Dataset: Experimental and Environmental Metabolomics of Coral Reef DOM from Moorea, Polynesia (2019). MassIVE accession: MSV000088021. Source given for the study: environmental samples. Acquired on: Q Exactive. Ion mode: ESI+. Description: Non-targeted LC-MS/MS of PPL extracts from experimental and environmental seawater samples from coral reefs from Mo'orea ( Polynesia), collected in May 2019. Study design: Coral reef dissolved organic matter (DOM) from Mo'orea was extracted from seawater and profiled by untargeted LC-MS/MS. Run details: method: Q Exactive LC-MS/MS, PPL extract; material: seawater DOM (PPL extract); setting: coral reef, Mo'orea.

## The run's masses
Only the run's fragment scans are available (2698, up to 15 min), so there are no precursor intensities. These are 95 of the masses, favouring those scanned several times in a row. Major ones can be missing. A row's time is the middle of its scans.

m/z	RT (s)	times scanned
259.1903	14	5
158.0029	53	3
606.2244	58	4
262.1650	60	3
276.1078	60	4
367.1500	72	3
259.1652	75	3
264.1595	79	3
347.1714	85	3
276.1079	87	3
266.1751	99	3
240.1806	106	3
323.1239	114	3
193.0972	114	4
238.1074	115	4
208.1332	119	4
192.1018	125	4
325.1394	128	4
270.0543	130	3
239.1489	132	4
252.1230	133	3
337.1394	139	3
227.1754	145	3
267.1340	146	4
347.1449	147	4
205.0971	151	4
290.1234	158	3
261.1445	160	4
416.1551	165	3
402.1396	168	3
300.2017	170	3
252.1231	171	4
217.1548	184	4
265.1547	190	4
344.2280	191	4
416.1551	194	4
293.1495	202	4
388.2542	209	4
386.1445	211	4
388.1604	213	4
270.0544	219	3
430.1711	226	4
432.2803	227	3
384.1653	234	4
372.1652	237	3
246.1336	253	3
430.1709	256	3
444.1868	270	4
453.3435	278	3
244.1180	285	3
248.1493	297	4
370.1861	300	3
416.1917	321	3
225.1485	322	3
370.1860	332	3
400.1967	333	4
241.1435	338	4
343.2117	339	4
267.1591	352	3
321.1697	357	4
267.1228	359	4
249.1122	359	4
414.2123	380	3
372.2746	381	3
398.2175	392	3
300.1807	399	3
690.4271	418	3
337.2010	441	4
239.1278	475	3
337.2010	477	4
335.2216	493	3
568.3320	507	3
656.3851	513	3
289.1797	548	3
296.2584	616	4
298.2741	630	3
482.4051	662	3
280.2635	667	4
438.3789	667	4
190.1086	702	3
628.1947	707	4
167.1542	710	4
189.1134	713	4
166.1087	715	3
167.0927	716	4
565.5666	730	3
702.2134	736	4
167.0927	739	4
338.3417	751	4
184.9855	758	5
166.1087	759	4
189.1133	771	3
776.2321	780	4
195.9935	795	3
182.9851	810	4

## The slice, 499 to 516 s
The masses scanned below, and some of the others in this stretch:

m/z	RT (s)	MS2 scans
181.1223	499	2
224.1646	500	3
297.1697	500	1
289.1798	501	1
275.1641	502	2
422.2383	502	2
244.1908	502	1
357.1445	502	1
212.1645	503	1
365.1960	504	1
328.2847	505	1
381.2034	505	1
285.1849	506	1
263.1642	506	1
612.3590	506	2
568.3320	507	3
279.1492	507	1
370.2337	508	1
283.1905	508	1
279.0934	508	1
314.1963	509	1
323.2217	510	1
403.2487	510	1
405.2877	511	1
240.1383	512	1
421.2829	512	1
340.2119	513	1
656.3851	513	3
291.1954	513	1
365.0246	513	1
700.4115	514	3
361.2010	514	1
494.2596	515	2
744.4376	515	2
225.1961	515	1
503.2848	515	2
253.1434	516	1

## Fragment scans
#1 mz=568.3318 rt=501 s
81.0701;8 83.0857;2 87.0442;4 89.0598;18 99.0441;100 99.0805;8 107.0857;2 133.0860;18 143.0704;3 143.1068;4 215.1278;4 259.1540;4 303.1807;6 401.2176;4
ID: Ion C26H50NO12+, likely [M+NH4]+ of C26H46O12; structure open. Likely class: Carboxylic acids and derivatives.
Peak formulas, by exact mass:
- 81.0701: C6H9+
- 87.0442: C4H7O2+
- 89.0598: C4H9O2+
- 99.0441: C5H7O2+
- 99.0805: C6H11O+
- 133.0860: C6H13O3+
- 215.1278: C11H19O4+
- 303.1807: C15H27O6+

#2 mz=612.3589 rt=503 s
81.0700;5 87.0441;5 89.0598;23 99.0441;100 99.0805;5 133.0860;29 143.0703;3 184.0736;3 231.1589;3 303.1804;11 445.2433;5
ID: Ion C28H54NO13+, likely [M+NH4]+ of C28H50O13; structure open. Likely class: Carboxylic acids and derivatives.
Peak formulas, by exact mass:
- 81.0700: C6H9+
- 87.0441: C4H7O2+
- 89.0598: C4H9O2+
- 99.0441: C5H7O2+
- 99.0805: C6H11O+
- 133.0860: C6H13O3+
- 303.1804: C15H27O6+

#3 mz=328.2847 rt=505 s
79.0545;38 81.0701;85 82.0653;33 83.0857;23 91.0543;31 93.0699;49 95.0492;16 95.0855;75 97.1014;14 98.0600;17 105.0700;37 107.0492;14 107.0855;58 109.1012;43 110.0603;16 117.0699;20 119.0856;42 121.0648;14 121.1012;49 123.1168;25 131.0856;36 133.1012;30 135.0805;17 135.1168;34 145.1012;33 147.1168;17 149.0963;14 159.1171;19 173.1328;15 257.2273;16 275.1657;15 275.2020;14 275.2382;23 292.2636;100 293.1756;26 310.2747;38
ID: Ion C19H38NO3+, likely [M+H]+ of C19H37NO3; structure open.
Peak formulas, by exact mass:
- 79.0545: C6H7+
- 81.0701: C6H9+
- 82.0653: C5H8N+
- 83.0857: C6H11+
- 91.0543: C7H7+
- 93.0699: C7H9+
- 95.0492: C6H7O+
- 95.0855: C7H11+
- 97.1014: C7H13+
- 98.0600: C5H8NO+
- 105.0700: C8H9+
- 107.0492: C7H7O+
- 107.0855: C8H11+
- 109.1012: C8H13+
- 110.0603: C6H8NO+
- 117.0699: C9H9+
- 119.0856: C9H11+
- 121.0648: C8H9O+
- 123.1168: C9H15+
- 131.0856: C10H11+
- 133.1012: C10H13+
- 135.0805: C9H11O+
- 135.1168: C10H15+
- 145.1012: C11H13+
- 147.1168: C11H15+
- 149.0963: C10H13O+
- 159.1171: C12H15+
- 173.1328: C13H17+
- 257.2273: C19H29+
- 292.2636: C19H34NO+ (2 H2O lost)
- 310.2747: C19H36NO2+ (H2O lost)

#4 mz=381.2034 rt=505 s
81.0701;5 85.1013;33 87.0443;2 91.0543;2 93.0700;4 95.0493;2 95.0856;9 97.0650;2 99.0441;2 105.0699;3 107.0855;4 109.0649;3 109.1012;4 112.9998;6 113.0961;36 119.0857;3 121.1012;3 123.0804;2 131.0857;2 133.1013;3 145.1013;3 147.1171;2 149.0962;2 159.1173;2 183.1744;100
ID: Best ion formula, uncertain: C22H30NaO4+. Another ion of the same compound would help confirm this.
Peak formulas, by exact mass:
- 81.0701: C6H9+
- 85.1013: C6H13+
- 93.0700: C7H9+
- 95.0856: C7H11+
- 113.0961: C7H13O+
- 183.1744: C12H23O+

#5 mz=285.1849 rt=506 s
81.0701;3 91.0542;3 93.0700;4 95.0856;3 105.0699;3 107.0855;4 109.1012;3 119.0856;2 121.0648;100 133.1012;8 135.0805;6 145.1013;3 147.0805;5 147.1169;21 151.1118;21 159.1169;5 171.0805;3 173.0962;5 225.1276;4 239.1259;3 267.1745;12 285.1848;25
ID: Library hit: Androsta-1,4-Dien-3,17-Dione; C19H24O2; [M+H]+; C12(C)C=CC(=O)C=C1CCC1C2CCC2(C)C(=O)CCC12.
Peak formulas, by exact mass:
- 81.0701: C6H9+
- 91.0542: C7H7+
- 93.0700: C7H9+
- 95.0856: C7H11+
- 105.0699: C8H9+
- 107.0855: C8H11+
- 109.1012: C8H13+
- 121.0648: C8H9O+
- 133.1012: C10H13+
- 135.0805: C9H11O+
- 145.1013: C11H13+
- 147.0805: C10H11O+
- 147.1169: C11H15+
- 151.1118: C10H15O+
- 159.1169: C12H15+
- 171.0805: C12H11O+
- 173.0962: C12H13O+
- 267.1745: C19H23O+ (H2O lost)
- 285.1848: C19H25O2+ precursor

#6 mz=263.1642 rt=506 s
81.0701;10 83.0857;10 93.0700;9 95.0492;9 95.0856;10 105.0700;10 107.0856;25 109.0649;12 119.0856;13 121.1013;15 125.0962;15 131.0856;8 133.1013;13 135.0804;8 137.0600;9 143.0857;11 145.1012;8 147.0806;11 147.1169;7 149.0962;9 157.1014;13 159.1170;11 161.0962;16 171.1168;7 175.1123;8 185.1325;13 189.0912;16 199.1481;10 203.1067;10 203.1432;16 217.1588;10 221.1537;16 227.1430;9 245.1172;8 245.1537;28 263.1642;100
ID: Composition C16H23O3+; not identified further.
Peak formulas, by exact mass:
- 81.0701: C6H9+
- 83.0857: C6H11+
- 93.0700: C7H9+
- 95.0492: C6H7O+
- 95.0856: C7H11+
- 105.0700: C8H9+
- 107.0856: C8H11+
- 109.0649: C7H9O+
- 119.0856: C9H11+
- 125.0962: C8H13O+
- 131.0856: C10H11+
- 133.1013: C10H13+
- 135.0804: C9H11O+
- 137.0600: C8H9O2+
- 143.0857: C11H11+
- 145.1012: C11H13+
- 147.0806: C10H11O+
- 147.1169: C11H15+
- 149.0962: C10H13O+
- 157.1014: C12H13+
- 159.1170: C12H15+
- 161.0962: C11H13O+
- 171.1168: C13H15+ (C3H8O3 lost)
- 175.1123: C12H15O+ (C4H8O2 lost)
- 185.1325: C14H17+ (C2H6O3 lost)
- 189.0912: C12H13O2+ (C4H10O lost)
- 199.1481: C15H19+ (CH2O2 + H2O lost)
- 203.1067: C13H15O2+ (C3H8O lost)
- 203.1432: C14H19O+ (C2H4O2 lost)
- 217.1588: C15H21O+ (CH2O2 lost)
- 221.1537: C14H21O2+ (C2H2O lost)
- 227.1430: C16H19O+ (2 H2O lost)
- 245.1537: C16H21O2+ (H2O lost)
- 263.1642: C16H23O3+ precursor

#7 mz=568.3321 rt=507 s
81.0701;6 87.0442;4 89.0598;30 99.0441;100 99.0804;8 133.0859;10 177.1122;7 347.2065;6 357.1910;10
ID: Ion C26H50NO12+, likely [M+NH4]+ of C26H46O12; structure open.
Peak formulas, by exact mass:
- 81.0701: C6H9+
- 89.0598: C4H9O2+
- 99.0441: C5H7O2+
- 99.0804: C6H11O+
- 133.0859: C6H13O3+
- 177.1122: C8H17O4+
- 347.2065: C17H31O7+

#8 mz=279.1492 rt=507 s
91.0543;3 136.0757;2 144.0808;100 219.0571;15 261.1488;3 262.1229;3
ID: [M+H]+ of C18H18N2O; best candidate, uncertain: N-[2-(1H-indol-3-yl)ethyl]-2-phenylacetamide, O=C(Cc1ccccc1)NCCc1c[nH]c2ccccc12.
Peak formulas, by exact mass:
- 144.0808: C10H10N+
Ranked candidates for C18H18N2O [M+H]+:
- 63% N-[2-(1H-indol-3-yl)ethyl]-2-phenylacetamide, O=C(Cc1ccccc1)NCCc1c[nH]c2ccccc12
- 37% other

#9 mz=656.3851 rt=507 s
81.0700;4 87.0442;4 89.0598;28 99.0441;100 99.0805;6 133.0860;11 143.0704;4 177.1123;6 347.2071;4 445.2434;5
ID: Ion C30H58NO14+, likely [M+NH4]+ of C30H54O14; structure open. Likely class: Carboxylic acids and derivatives.
Peak formulas, by exact mass:
- 81.0700: C6H9+
- 87.0442: C4H7O2+
- 89.0598: C4H9O2+
- 99.0441: C5H7O2+
- 99.0805: C6H11O+
- 133.0860: C6H13O3+
- 177.1123: C8H17O4+
- 347.2071: C17H31O7+

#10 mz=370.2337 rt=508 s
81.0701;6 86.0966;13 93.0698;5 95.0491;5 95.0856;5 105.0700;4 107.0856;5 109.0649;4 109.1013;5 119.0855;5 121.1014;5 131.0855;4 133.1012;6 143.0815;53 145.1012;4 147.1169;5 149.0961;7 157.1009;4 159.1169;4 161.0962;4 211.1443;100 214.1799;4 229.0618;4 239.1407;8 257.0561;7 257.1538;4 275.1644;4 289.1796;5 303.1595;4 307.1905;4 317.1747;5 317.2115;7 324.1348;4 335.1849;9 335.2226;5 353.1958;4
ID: Best ion formula, uncertain: C18H32N3O5+.
Peak formulas, by exact mass:
- 81.0701: C6H9+
- 86.0966: C5H12N+
- 93.0698: C7H9+
- 95.0491: C6H7O+
- 95.0856: C7H11+
- 105.0700: C8H9+
- 107.0856: C8H11+
- 109.1013: C8H13+
- 119.0855: C9H11+
- 133.1012: C10H13+
- 143.0815: C6H11N2O2+
- 145.1012: C11H13+
- 147.1169: C11H15+
- 149.0961: C10H13O+
- 211.1443: C11H19N2O2+
- 275.1644: C17H23O3+

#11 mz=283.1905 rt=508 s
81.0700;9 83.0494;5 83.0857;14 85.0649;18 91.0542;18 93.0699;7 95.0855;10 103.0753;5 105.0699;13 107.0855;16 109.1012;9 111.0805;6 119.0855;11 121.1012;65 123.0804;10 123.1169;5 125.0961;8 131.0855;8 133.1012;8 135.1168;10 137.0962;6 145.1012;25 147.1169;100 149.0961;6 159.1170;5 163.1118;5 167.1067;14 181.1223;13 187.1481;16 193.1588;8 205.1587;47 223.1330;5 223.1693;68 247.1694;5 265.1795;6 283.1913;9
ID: Ion C16H27O4+, likely [M+H]+ of C16H26O4; structure open.
Peak formulas, by exact mass:
- 81.0700: C6H9+
- 83.0494: C5H7O+
- 83.0857: C6H11+
- 85.0649: C5H9O+
- 91.0542: C7H7+
- 93.0699: C7H9+
- 95.0855: C7H11+
- 103.0753: C5H11O2+
- 105.0699: C8H9+
- 107.0855: C8H11+
- 109.1012: C8H13+
- 111.0805: C7H11O+
- 119.0855: C9H11+
- 123.0804: C8H11O+
- 123.1169: C9H15+
- 125.0961: C8H13O+
- 131.0855: C10H11+
- 133.1012: C10H13+
- 135.1168: C10H15+
- 137.0962: C9H13O+
- 145.1012: C11H13+
- 147.1169: C11H15+
- 149.0961: C10H13O+
- 163.1118: C11H15O+
- 167.1067: C10H15O2+
- 181.1223: C11H17O2+
- 187.1481: C14H19+
- 193.1588: C13H21O+ (C3H6O3 lost)
- 205.1587: C14H21O+ (C2H6O3 lost)
- 223.1330: C13H19O3+ (C3H8O lost)
- 223.1693: C14H23O2+ (C2H4O2 lost)
- 247.1694: C16H23O2+ (2 H2O lost)
- 265.1795: C16H25O3+ (H2O lost)
- 283.1913: C16H27O4+ precursor

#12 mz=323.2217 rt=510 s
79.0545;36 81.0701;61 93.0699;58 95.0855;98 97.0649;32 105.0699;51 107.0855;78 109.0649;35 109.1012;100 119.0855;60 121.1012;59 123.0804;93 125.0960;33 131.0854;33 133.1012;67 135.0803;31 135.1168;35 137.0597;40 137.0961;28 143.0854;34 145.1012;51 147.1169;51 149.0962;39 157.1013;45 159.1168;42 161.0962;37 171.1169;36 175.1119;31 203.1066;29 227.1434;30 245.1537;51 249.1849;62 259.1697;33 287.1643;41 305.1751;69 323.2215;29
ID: Composition C19H31O4+; not identified further.
Peak formulas, by exact mass:
- 79.0545: C6H7+
- 81.0701: C6H9+
- 93.0699: C7H9+
- 95.0855: C7H11+
- 97.0649: C6H9O+
- 105.0699: C8H9+
- 107.0855: C8H11+
- 109.0649: C7H9O+
- 109.1012: C8H13+
- 119.0855: C9H11+
- 123.0804: C8H11O+
- 125.0960: C8H13O+
- 131.0854: C10H11+
- 133.1012: C10H13+
- 135.0803: C9H11O+
- 135.1168: C10H15+
- 137.0597: C8H9O2+
- 137.0961: C9H13O+
- 143.0854: C11H11+
- 145.1012: C11H13+
- 147.1169: C11H15+
- 149.0962: C10H13O+
- 157.1013: C12H13+
- 159.1168: C12H15+
- 161.0962: C11H13O+
- 171.1169: C13H15+
- 175.1119: C12H15O+
- 227.1434: C16H19O+
- 245.1537: C16H21O2+
- 249.1849: C16H25O2+ (C3H6O2 lost)
- 259.1697: C17H23O2+
- 323.2215: C19H31O4+ precursor

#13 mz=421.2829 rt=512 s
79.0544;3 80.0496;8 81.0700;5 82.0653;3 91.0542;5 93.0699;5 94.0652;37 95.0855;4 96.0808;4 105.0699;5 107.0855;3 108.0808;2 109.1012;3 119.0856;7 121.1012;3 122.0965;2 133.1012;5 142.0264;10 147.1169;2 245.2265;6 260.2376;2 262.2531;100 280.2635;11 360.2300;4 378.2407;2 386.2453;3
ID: Ion C20H42N2O5P+, likely [M+H]+ of C20H41N2O5P; structure open. Likely class: Organic phosphoric acids and derivatives.
Peak formulas, by exact mass:
- 80.0496: C5H6N+
- 81.0700: C6H9+
- 91.0542: C7H7+
- 93.0699: C7H9+
- 94.0652: C6H8N+
- 95.0855: C7H11+
- 105.0699: C8H9+
- 119.0856: C9H11+
- 133.1012: C10H13+
- 142.0264: C2H9NO4P+
- 245.2265: C18H29+
- 262.2531: C18H32N+
- 280.2635: C18H34NO+
Ranked candidates for C20H41N2O5P [M+H]+:
- 16% CCCCCCCCCC=CCCC=CC(O)C(N)COP(=O)(O)OCCN (in silico)
- 84% other

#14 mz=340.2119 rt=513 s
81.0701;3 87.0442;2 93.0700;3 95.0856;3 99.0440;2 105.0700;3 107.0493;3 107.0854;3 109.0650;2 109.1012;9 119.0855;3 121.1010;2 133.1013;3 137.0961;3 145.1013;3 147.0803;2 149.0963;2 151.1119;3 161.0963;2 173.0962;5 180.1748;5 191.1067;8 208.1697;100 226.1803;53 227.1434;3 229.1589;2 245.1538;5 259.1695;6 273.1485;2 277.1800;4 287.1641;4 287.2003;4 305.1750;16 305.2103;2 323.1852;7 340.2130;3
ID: Composition C18H30NO5+; not identified further.
Peak formulas, by exact mass:
- 109.1012: C8H13+
- 173.0962: C12H13O+
- 180.1748: C12H22N+
- 191.1067: C12H15O2+
- 208.1697: C13H22NO+
- 226.1803: C13H24NO2+
- 245.1538: C16H21O2+
- 259.1695: C17H23O2+
- 305.1750: C18H25O4+ (H2O + NH3 lost)
- 323.1852: C18H27O5+ (NH3 lost)
- 340.2130: C18H30NO5+ precursor

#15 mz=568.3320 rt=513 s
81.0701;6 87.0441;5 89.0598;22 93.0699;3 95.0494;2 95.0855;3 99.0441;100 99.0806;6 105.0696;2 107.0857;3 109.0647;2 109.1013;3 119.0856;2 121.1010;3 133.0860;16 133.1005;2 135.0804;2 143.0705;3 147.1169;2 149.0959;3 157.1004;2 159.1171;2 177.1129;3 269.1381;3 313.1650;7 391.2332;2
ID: Ion C26H50NO12+, likely [M+NH4]+ of C26H46O12; structure open.
Peak formulas, by exact mass:
- 81.0701: C6H9+
- 87.0441: C4H7O2+
- 89.0598: C4H9O2+
- 99.0441: C5H7O2+
- 99.0806: C6H11O+
- 133.0860: C6H13O3+

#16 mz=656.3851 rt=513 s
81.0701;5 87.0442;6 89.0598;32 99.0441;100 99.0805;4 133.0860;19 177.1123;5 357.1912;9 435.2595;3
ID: Ion C30H58NO14+, likely [M+NH4]+ of C30H54O14; structure open. Likely class: Carboxylic acids and derivatives.
Peak formulas, by exact mass:
- 81.0701: C6H9+
- 87.0442: C4H7O2+
- 89.0598: C4H9O2+
- 99.0441: C5H7O2+
- 99.0805: C6H11O+
- 133.0860: C6H13O3+
- 177.1123: C8H17O4+
- 357.1912: C18H29O7+

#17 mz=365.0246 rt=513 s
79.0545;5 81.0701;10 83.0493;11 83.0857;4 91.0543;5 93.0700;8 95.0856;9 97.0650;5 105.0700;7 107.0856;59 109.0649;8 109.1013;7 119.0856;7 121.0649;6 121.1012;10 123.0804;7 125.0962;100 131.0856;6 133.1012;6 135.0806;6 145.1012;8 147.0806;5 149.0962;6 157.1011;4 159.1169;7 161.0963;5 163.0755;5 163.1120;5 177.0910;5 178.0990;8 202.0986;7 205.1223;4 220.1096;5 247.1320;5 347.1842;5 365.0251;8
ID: Fragments with one fitting formula: 159.1169 C12H15+, 149.0962 C10H13O+, 145.1012 C11H13+, 135.0806 C9H11O+, 133.1012 C10H13+, 131.0856 C10H11+, 125.0962 C8H13O+, 123.0804 C8H11O+, 121.0649 C8H9O+, 119.0856 C9H11+, 109.1013 C8H13+, 109.0649 C7H9O+, 107.0856 C8H11+, 105.0700 C8H9+, 95.0856 C7H11+, 93.0700 C7H9+, 91.0543 C7H7+, 83.0493 C5H7O+, 81.0701 C6H9+, 79.0545 C6H7+. Tentative formulas, best first: C14H14BrN4O3+ 0.29; C17H14ClO5S+ 0.12. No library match.

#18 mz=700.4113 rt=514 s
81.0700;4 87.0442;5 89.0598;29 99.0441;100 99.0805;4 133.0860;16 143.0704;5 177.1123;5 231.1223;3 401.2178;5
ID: Ion C32H62NO15+, likely [M+NH4]+ of C32H58O15; structure open.
Peak formulas, by exact mass:
- 81.0700: C6H9+
- 87.0442: C4H7O2+
- 89.0598: C4H9O2+
- 99.0441: C5H7O2+
- 133.0860: C6H13O3+
- 143.0704: C7H11O3+
- 177.1123: C8H17O4+

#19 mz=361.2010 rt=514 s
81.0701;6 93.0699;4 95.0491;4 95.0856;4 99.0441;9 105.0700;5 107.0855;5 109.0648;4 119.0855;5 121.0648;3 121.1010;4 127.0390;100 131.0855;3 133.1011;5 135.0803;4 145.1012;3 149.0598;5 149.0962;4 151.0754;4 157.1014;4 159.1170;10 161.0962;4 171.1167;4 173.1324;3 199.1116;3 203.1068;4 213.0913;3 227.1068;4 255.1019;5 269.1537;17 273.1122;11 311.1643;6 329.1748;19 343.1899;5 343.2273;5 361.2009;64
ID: Composition C21H29O5+; not identified further.
Peak formulas, by exact mass:
- 81.0701: C6H9+
- 99.0441: C5H7O2+
- 105.0700: C8H9+
- 107.0855: C8H11+
- 109.0648: C7H9O+
- 119.0855: C9H11+
- 127.0390: C6H7O3+
- 133.1011: C10H13+
- 135.0803: C9H11O+
- 149.0598: C9H9O2+
- 159.1170: C12H15+
- 203.1068: C13H15O2+
- 227.1068: C15H15O2+
- 269.1537: C18H21O2+ (C3H8O3 lost)
- 273.1122: C16H17O4+ (C5H12O lost)
- 311.1643: C20H23O3+
- 329.1748: C20H25O4+ (CH4O lost)
- 343.1899: C21H27O4+ (H2O lost)
- 361.2009: C21H29O5+ precursor

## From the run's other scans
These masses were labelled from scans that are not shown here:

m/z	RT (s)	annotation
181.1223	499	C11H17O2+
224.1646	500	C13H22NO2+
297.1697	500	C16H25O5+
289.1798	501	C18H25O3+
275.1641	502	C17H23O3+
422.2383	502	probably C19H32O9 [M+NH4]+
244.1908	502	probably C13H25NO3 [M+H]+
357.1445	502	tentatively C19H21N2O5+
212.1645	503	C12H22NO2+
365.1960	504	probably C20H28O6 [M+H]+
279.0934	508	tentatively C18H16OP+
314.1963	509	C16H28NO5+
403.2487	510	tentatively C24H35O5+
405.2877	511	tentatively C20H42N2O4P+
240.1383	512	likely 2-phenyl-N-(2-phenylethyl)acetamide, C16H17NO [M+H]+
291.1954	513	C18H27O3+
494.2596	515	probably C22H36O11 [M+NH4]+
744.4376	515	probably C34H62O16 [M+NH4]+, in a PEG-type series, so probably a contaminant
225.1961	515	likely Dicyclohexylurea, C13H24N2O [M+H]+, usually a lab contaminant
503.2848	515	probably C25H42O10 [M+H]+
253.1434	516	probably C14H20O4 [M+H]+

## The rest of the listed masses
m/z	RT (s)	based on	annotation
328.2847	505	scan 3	probably C19H37NO3 [M+H]+
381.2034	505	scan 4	tentatively C22H30NaO4+
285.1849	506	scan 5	putatively Androsta-1,4-Dien-3,17-Dione, C19H24O2 [M+H]+
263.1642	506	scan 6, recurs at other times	C16H23O3+ (perhaps background, or a peak's tail)
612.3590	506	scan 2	probably C28H50O13 [M+NH4]+, in a PEG-type series, so probably a contaminant
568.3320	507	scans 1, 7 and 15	probably C26H46O12 [M+NH4]+, in a PEG-type series, so probably a contaminant
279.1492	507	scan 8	tentatively N-[2-(1H-indol-3-yl)ethyl]-2-phenylacetamide, C18H18N2O [M+H]+
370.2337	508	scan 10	tentatively C18H32N3O5+
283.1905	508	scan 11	probably C16H26O4 [M+H]+
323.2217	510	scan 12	C19H31O4+
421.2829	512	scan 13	probably C20H41N2O5P [M+H]+
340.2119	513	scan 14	C18H30NO5+
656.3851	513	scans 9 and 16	probably C30H54O14 [M+NH4]+, in a PEG-type series, so probably a contaminant
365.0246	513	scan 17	unassigned
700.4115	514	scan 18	probably C32H58O15 [M+NH4]+, in a PEG-type series, so probably a contaminant
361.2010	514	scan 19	C21H29O5+